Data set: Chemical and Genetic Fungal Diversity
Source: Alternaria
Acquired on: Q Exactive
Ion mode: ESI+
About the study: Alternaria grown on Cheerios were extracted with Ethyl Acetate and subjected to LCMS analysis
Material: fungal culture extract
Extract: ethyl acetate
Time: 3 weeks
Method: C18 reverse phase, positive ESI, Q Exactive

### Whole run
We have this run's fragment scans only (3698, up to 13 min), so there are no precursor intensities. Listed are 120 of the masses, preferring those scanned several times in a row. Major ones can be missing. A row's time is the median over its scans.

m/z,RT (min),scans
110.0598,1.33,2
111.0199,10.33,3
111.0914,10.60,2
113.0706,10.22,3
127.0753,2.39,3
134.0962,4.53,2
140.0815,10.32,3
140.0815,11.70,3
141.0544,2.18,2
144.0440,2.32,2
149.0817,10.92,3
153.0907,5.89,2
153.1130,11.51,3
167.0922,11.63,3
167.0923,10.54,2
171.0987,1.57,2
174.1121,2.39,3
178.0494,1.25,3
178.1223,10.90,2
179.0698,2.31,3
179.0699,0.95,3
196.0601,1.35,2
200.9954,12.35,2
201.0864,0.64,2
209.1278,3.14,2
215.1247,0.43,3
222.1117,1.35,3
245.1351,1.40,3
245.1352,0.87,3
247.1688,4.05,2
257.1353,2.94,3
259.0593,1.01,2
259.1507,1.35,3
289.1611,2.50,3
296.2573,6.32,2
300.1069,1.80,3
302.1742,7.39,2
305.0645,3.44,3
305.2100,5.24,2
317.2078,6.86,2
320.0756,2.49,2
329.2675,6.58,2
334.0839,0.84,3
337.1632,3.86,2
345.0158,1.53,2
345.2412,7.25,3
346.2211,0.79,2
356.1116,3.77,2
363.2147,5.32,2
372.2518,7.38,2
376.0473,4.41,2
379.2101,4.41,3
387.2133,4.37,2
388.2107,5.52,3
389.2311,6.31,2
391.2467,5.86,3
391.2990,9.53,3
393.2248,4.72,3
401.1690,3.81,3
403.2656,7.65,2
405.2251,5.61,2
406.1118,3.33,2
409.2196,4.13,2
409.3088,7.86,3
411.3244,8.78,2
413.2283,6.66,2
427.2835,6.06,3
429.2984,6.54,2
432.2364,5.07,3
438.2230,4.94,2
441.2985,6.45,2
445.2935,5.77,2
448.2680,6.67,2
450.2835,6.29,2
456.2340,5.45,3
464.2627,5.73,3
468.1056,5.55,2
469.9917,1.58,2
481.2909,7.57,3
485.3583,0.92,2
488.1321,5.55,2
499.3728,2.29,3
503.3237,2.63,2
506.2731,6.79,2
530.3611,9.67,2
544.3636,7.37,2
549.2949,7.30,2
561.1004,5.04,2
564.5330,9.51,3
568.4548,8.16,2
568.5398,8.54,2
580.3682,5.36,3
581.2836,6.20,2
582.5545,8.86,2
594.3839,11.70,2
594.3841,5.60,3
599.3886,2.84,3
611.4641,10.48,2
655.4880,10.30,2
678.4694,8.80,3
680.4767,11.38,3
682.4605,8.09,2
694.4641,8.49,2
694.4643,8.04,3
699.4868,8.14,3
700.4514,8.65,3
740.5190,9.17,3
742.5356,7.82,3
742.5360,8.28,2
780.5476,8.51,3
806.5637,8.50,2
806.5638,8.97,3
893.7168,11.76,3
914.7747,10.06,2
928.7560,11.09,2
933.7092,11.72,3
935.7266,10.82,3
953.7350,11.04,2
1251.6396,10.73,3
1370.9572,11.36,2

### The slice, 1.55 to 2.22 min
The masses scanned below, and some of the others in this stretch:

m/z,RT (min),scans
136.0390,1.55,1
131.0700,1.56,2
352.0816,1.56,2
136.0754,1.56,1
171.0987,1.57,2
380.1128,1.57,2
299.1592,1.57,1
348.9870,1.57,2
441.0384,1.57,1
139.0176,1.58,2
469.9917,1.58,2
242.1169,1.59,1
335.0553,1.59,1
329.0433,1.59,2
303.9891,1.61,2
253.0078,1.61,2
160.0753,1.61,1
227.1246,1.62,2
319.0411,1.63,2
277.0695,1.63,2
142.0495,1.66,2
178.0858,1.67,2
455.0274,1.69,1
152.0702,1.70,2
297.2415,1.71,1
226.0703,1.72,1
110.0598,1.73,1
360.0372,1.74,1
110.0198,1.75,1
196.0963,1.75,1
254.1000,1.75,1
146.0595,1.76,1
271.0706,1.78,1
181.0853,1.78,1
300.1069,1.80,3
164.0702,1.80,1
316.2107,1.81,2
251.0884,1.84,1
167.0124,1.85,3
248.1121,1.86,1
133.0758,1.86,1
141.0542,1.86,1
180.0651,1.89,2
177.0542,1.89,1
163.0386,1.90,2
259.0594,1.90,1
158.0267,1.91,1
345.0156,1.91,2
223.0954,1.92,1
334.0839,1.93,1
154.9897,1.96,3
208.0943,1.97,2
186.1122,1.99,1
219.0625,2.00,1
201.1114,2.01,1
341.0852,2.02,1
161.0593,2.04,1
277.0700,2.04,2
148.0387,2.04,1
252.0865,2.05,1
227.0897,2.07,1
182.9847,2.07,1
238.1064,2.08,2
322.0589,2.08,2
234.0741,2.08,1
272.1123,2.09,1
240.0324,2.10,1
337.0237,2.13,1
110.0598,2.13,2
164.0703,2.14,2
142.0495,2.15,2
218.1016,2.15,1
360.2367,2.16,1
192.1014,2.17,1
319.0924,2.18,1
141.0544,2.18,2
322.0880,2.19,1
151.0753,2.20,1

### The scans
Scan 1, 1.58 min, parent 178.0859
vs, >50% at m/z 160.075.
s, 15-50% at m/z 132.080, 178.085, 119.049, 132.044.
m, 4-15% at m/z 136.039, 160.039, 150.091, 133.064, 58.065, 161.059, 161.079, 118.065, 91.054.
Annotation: Ion formula C10H12NO2+; adduct and structure open. Confidence 1.00.
Candidates for C10H11NO2 [M+H]+, with the chance of each: 5-Hydroxytryptophol, OCCc1c[nH]c2ccc(O)cc12 (0.11) | 2-(1H-indol-3-yl)ethane-1,1-diol, OC(O)Cc1c[nH]c2ccccc12 (0.04) | not listed (0.85)
Annotated peaks: 178.085: C10H12NO2+ precursor | 161.059: C10H9O2+ loss of NH3 | 160.075: C10H10NO+ loss of H2O | 150.091: C9H12NO+ loss of CO | 136.039: C7H6NO2+ loss of C3H6 | 133.064: C9H9O+ loss of CH3NO | 132.080: C9H10N+ loss of CH2O2 | 132.044: C8H6NO+ loss of C2H6O | 119.049: C8H7O+ loss of C2H5NO | 118.065: C8H8N+ loss of C2H4O2 | 91.054: C7H7+ loss of C3H5NO2 | 58.065: C3H8N+

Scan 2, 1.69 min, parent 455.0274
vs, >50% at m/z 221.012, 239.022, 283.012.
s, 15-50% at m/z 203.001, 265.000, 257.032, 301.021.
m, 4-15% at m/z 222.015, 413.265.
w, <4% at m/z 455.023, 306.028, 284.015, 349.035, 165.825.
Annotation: Tentative formulas, best first: C18H15O12S+ 0.44.

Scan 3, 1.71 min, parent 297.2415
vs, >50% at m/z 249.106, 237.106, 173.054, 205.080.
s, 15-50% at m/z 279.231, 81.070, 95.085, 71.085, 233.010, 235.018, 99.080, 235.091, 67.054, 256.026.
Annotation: Ion formula C18H33O3+; adduct and structure open. Some main peaks are unassigned, so the spectrum may be mixed.

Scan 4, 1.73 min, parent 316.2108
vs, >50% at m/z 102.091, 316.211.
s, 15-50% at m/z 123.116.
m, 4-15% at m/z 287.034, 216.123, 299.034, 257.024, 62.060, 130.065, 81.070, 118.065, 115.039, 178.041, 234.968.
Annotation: Likely formula C16H29NO5 ([M+H]+, ion C16H30NO5+). Confidence 0.78.
Candidates for C16H29NO5 [M+H]+, with the chance of each: COC(=O)CCC(=O)OCCN1C(C)(C)CC(O)CC1(C)C (0.17) | not listed (0.83)
Annotated peaks: 316.211: C16H30NO5+ precursor | 216.123: C10H18NO4+ | 130.065: C9H8N+ | 123.116: C9H15+ | 118.065: C8H8N+ | 115.039: C5H7O3+ | 102.091: C5H12NO+ | 81.070: C6H9+ | 62.060: C2H8NO+

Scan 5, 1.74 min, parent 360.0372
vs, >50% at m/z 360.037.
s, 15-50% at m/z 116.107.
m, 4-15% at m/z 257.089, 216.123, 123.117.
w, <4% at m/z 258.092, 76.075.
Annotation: By mass alone: 123.117 C9H15+, 116.107 C6H14NO+, 76.075 C3H10NO+.

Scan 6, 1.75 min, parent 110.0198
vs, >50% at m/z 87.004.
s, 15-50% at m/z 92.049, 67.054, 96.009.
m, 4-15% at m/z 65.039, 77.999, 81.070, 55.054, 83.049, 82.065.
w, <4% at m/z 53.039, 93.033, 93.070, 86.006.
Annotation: By mass alone: 65.039 C5H5+.

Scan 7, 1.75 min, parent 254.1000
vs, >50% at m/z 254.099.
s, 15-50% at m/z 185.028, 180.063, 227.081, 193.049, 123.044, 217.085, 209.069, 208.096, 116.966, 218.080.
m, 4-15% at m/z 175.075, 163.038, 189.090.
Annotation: Mass differences fit 2 H2O to 218.080, CH2O2 to 208.096.

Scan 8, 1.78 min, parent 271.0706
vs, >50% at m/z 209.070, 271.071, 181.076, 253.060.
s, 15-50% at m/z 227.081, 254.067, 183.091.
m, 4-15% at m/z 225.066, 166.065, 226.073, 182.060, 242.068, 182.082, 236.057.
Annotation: Likely formula C14H10N2O4 ([M+H]+, ion C14H11N2O4+). Confidence 0.89.
Candidates for C14H10N2O4 [M+H]+, with the chance of each: 5,10-dihydrophenazine-2,7-dicarboxylic acid, O=C(O)c1ccc2c(c1)Nc1ccc(C(=O)O)cc1N2 (0.18) | 5,5a-dihydrophenazine-1,6-dicarboxylic acid, O=C(O)C1=CC=CC2=Nc3c(cccc3C(=O)O)NC12 (0.12) | 10H-phenazine-1,5-dicarboxylic acid, O=C(O)c1cccc2c1Nc1ccccc1N2C(=O)O (0.06) | 1,10-phenanthroline-1,10-dicarboxylic acid, O=C(O)N1C=CC=c2ccc3c(c21)N(C(=O)O)C=CC=3 (0.03) | not listed (0.61)
Annotated peaks: 271.071: C14H11N2O4+ precursor | 254.067: C14H10N2O3+• | 253.060: C14H9N2O3+ loss of H2O | 227.081: C13H11N2O2+ loss of CO2 | 226.073: C13H10N2O2+• | 225.066: C13H9N2O2+ loss of CH2O2 | 209.070: C13H9N2O+ loss of CH2O3 | 183.091: C12H11N2+ loss of C2O4 | 182.060: C12H8NO+ loss of C2H3NO3 | 181.076: C12H9N2+ loss of C2H2O4 | 166.065: C12H8N+

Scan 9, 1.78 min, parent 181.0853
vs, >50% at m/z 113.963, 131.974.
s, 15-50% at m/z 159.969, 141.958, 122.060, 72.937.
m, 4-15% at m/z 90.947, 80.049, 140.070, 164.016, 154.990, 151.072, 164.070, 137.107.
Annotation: Tentative composition C10H13O3+. Some main peaks are unassigned, so the spectrum may be mixed.

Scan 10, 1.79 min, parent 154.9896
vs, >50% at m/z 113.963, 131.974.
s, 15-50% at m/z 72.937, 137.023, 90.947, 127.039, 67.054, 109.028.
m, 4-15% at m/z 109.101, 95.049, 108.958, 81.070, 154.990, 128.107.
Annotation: Reads as iron adduct ion (FeC4H7N2O+). Confidence 0.93.

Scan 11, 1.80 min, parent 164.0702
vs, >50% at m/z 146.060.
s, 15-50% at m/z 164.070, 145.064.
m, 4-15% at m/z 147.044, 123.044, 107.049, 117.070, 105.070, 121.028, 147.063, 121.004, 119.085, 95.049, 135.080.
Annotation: Ion formula C9H10NO2+; adduct and structure open. This scan alone may not settle the call. Confidence 0.94.
Annotated peaks: 164.070: C9H10NO2+ precursor | 147.044: C9H7O2+ loss of NH3 | 146.060: C9H8NO+ loss of H2O | 123.044: C7H7O2+ loss of C2H3N | 121.028: C7H5O2+ loss of C2H5N | 107.049: C7H7O+ loss of C2H3NO | 105.070: C8H9+ loss of CHNO2 | 95.049: C6H7O+ loss of C3H3NO

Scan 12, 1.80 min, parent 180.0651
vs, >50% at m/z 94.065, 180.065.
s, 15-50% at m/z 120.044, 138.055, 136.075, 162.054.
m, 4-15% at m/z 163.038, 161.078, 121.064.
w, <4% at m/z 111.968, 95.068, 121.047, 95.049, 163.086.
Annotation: Level 3: C9H9NO3 | [M+H]+ | 4-Acetamidobenzoic acid or isomer | CC(=O)Nc1ccc(C(=O)O)cc1.
Annotated peaks: 180.065: C9H10NO3+ precursor | 162.054: C9H8NO2+ loss of H2O | 138.055: C7H8NO2+ loss of C2H2O | 136.075: C8H10NO+ loss of CO2 | 120.044: C7H6NO+ loss of C2H4O2 | 94.065: C6H8N+ loss of C3H2O3

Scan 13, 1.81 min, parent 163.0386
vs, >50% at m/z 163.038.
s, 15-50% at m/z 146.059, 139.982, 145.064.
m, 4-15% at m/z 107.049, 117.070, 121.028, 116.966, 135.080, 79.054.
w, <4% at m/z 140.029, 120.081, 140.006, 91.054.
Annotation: Comes out with scan 12, and together they fit one molecule, C9H9NO3, as [M+H]+ there and [M+H-NH3]+ here. From this scan alone: Mass differences fit C2H2O to 121.028. By mass alone: 107.049 C7H7O+, 91.054 C7H7+.

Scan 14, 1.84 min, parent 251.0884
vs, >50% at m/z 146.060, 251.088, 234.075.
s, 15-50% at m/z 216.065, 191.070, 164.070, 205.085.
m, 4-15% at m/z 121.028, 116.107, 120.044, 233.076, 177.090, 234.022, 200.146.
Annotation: Ion formula C11H16NaO5+; adduct and structure open. Another ion of the same compound would help confirm this. Some main peaks are unassigned, so the spectrum may be mixed.

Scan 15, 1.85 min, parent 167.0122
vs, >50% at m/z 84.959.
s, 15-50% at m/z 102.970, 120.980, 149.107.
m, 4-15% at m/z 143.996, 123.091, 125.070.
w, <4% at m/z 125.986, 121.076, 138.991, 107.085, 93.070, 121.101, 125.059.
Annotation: Reads as calcium adduct ion (CaC5H7N2O2+). This scan alone may not settle the call. Confidence 0.87.

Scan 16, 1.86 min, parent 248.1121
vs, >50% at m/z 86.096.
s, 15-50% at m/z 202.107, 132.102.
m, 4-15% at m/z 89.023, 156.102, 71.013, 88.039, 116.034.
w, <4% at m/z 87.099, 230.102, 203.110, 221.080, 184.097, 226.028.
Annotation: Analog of 2-(3-carboxypropanoylamino)-3-methylpentanoic acid (CCC(C)C(NC(=O)CCC(=O)O)C(=O)O); mass difference +15.9949, +O. Formula C10H17NO6, [M+H]+. The formula is firmer than the structure.
Annotated peaks: 230.102: C10H16NO5+ loss of H2O | 202.107: C9H16NO4+ loss of CH2O2 | 184.097: C9H14NO3+ loss of CH2O2 + H2O | 132.102: C6H14NO2+ | 116.034: C4H6NO3+ | 89.023: C3H5O3+ | 88.039: C3H6NO2+ | 86.096: C5H12N+ | 71.013: C3H3O2+

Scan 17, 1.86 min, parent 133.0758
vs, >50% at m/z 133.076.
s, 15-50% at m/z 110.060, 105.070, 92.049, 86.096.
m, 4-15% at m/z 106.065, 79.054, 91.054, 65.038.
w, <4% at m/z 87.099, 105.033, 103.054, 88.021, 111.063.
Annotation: Ion formula C8H9N2+; adduct and structure open.

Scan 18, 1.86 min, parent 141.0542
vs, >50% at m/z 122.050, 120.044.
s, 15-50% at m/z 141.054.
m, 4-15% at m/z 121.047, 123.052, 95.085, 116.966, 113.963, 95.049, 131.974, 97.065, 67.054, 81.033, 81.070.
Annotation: Tentative composition C7H9O3+. Some main peaks are unassigned, so the spectrum may be mixed.

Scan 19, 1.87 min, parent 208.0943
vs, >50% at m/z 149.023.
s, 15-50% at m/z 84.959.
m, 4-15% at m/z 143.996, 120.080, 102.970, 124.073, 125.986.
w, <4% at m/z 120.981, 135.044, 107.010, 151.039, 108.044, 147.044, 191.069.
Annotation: Tentative composition C9H15NNaO3+. Another ion of the same compound would help confirm this. Some main peaks are unassigned, so the spectrum may be mixed.

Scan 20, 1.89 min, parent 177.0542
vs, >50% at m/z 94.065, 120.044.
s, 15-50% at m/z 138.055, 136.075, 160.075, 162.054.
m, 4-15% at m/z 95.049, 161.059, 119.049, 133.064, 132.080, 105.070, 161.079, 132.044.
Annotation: Ion formula C10H9O3+; adduct and structure open. This scan alone may not settle the call. Some main peaks are unassigned, so the spectrum may be mixed.

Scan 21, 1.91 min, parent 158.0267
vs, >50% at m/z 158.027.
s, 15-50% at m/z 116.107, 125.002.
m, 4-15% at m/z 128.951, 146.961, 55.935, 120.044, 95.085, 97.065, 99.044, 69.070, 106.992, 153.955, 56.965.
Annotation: Tentative composition C6H8NO2S+. This spectrum alone may not be enough to confirm it. Some main peaks are unassigned, so the spectrum may be mixed.

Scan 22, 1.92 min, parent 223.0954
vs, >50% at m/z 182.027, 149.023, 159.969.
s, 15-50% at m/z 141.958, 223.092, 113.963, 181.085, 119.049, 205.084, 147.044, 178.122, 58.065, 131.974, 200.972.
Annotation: Likely formula C12H14O4 ([M+H]+, ion C12H15O4+). Some main peaks are unassigned, so the spectrum may be mixed.

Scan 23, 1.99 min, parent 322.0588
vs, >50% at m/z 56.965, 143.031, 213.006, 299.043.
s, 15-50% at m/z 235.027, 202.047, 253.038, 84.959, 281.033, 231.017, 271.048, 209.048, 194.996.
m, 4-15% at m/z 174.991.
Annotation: Reads as calcium adduct ion (CaC13H16NO6+). Confidence 0.72.

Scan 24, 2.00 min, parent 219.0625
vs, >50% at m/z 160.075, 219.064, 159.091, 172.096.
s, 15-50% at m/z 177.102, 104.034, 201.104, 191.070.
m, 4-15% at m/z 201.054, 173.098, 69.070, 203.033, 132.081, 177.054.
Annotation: Tentative composition C10H12NaO4+. Some main peaks are unassigned, so the spectrum may be mixed.

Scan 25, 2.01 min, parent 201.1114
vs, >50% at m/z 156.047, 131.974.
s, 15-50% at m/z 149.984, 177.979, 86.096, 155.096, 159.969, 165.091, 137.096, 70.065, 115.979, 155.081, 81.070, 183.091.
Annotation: Mass differences fit 2 H2O to 165.091, CH2O2 + H2O to 137.096. By mass alone: 155.081 C7H11N2O2+, 137.096 C9H13O+, 81.070 C6H9+, 70.065 C4H8N+.

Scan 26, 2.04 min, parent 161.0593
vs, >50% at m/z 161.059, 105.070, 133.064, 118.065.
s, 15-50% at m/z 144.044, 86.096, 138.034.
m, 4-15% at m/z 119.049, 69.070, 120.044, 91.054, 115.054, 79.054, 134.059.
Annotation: Mass differences fit CO to 133.064, C2H2O to 119.049, CH2O2 to 115.054. By mass alone: 115.054 C9H7+, 105.070 C8H9+, 91.054 C7H7+, 86.096 C5H12N+, 79.054 C6H7+.

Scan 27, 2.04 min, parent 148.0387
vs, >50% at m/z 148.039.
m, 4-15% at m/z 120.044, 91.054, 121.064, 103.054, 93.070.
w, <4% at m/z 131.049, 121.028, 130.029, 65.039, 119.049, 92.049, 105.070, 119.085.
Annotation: Likely formula C8H5NO2 ([M+H]+, ion C8H6NO2+).

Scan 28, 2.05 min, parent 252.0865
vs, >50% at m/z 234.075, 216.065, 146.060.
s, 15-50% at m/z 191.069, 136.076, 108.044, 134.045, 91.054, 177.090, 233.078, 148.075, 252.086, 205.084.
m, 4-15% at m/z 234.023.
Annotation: Likely formula C12H13NO5 ([M+H]+, ion C12H14NO5+). Confidence 0.91.
Candidates for C12H13NO5 [M+H]+, with the chance of each: Phenylacetylaspartic acid, O=C(O)CC(NC(=O)Cc1ccccc1)C(=O)O (0.16) | not listed (0.84)
Annotated peaks: 252.086: C12H14NO5+ precursor | 234.075: C12H12NO4+ loss of H2O | 216.065: C12H10NO3+ loss of 2 H2O | 191.069: C11H11O3+ loss of CH3NO2 | 177.090: C11H13O2+ loss of CHNO3 | 148.075: C9H10NO+ | 146.060: C9H8NO+ | 136.076: C8H10NO+ | 134.045: C4H8NO4+ | 108.044: C6H6NO+ | 91.054: C7H7+

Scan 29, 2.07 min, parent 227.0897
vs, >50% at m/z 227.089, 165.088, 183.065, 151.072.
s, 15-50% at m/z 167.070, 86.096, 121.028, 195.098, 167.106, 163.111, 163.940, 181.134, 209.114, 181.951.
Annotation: Mass differences fit C2H4O2 to 167.070. By mass alone: 167.106 C10H15O2+.

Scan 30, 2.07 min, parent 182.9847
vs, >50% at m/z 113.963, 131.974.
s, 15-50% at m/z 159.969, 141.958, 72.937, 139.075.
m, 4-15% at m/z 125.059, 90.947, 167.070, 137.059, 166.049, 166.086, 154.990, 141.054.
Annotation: Reads as inorganic or metal-containing ion. Confidence 0.80.

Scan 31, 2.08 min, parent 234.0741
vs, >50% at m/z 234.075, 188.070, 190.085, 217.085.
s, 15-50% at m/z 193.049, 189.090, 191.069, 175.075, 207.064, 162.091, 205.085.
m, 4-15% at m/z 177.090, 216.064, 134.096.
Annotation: Mass differences fit HCN to 207.064, HNCO to 191.069, CO2 to 190.085, CH2O2 to 188.070. By mass alone: 134.096 C9H12N+.

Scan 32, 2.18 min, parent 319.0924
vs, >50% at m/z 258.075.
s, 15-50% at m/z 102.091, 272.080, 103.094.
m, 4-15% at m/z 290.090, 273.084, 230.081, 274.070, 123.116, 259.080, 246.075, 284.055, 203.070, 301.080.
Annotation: By mass alone: 123.116 C9H15+, 102.091 C5H12NO+.

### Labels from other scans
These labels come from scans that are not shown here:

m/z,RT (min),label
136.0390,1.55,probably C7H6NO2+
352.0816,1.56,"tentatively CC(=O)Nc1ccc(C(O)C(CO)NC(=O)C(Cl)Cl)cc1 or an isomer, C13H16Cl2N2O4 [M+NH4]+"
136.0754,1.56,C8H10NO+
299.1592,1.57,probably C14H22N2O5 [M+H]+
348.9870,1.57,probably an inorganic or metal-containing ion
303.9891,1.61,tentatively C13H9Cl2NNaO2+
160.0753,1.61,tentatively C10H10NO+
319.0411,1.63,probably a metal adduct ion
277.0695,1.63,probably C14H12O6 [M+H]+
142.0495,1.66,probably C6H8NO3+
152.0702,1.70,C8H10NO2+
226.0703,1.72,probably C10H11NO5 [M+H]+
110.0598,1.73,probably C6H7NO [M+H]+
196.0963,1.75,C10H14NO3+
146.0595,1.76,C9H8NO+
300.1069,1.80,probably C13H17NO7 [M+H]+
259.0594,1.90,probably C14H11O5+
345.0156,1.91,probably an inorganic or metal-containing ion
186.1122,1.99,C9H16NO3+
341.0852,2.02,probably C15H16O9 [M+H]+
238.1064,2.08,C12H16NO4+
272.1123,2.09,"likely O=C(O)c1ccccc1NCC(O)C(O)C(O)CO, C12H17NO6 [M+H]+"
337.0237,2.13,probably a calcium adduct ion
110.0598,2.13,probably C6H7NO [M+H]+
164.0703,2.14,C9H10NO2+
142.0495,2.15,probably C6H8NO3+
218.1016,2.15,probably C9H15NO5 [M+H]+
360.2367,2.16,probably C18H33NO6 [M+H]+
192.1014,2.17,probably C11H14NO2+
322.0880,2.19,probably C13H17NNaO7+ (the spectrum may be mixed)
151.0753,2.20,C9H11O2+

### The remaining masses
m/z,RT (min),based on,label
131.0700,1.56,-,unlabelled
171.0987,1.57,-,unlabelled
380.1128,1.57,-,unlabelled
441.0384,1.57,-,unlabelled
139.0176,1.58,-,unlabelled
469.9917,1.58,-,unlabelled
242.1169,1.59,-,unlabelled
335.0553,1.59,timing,probably [M+H]+ of the molecule that gives 352.0816 (tentatively CC(=O)Nc1ccc(C(O)C(CO)NC(=O)C(Cl)Cl)cc1 or an isomer)
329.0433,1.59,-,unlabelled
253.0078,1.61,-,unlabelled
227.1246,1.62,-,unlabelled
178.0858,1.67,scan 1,C10H12NO2+
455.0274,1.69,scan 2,unlabelled
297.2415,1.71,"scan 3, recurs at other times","probably C18H33O3+ (the spectrum may be mixed) (perhaps background, or a peak's tail)"
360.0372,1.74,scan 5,unlabelled
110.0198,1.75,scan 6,unlabelled
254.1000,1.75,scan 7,unlabelled
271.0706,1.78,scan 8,probably C14H10N2O4 [M+H]+
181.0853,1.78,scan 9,tentatively C10H13O3+ (the spectrum may be mixed)
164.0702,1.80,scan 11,probably C9H10NO2+
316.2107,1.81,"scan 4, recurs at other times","probably C16H29NO5 [M+H]+ (perhaps background, or a peak's tail)"
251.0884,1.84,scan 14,probably C11H16NaO5+ (the spectrum may be mixed)
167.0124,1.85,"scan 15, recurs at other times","probably a calcium adduct ion (perhaps background, or a peak's tail)"
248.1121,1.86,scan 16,probably C10H17NO6 [M+H]+
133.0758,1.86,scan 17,probably C8H9N2+
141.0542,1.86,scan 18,tentatively C7H9O3+ (the spectrum may be mixed)
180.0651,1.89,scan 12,"tentatively 4-Acetamidobenzoic acid or an isomer, C9H9NO3 [M+H]+"
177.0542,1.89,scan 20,probably C10H9O3+ (the spectrum may be mixed)
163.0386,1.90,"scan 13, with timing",probably [M+H-NH3]+ of the molecule that gives 180.0651 (tentatively 4-Acetamidobenzoic acid or an isomer)
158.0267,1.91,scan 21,tentatively C6H8NO2S+ (the spectrum may be mixed)
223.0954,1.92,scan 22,probably C12H14O4 [M+H]+ (the spectrum may be mixed)
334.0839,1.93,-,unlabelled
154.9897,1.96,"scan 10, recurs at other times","probably an iron adduct ion (perhaps background, or a peak's tail)"
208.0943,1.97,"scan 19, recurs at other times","tentatively C9H15NNaO3+ (the spectrum may be mixed) (perhaps background, or a peak's tail)"
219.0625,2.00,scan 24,tentatively C10H12NaO4+ (the spectrum may be mixed)
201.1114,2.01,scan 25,unlabelled
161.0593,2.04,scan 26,unlabelled
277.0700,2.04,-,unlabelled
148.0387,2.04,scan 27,probably C8H5NO2 [M+H]+
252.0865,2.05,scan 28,probably C12H13NO5 [M+H]+
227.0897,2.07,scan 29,unlabelled
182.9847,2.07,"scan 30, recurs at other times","probably an inorganic or metal-containing ion (perhaps background, or a peak's tail)"
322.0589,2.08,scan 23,probably a calcium adduct ion
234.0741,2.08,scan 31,unlabelled
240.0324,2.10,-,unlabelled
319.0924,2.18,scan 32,unlabelled
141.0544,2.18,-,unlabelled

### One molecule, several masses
- At 1.56 min, 2 masses probably come from one molecule, tentatively CC(=O)Nc1ccc(C(O)C(CO)NC(=O)C(Cl)Cl)cc1 or an isomer (C13H16Cl2N2O4): 352.0816 [M+NH4]+ and 335.0553 [M+H]+.
- At 1.89 min, 2 masses probably come from one molecule, tentatively 4-Acetamidobenzoic acid or an isomer (C9H9NO3): 180.0651 [M+H]+ and 163.0386 [M+H-NH3]+.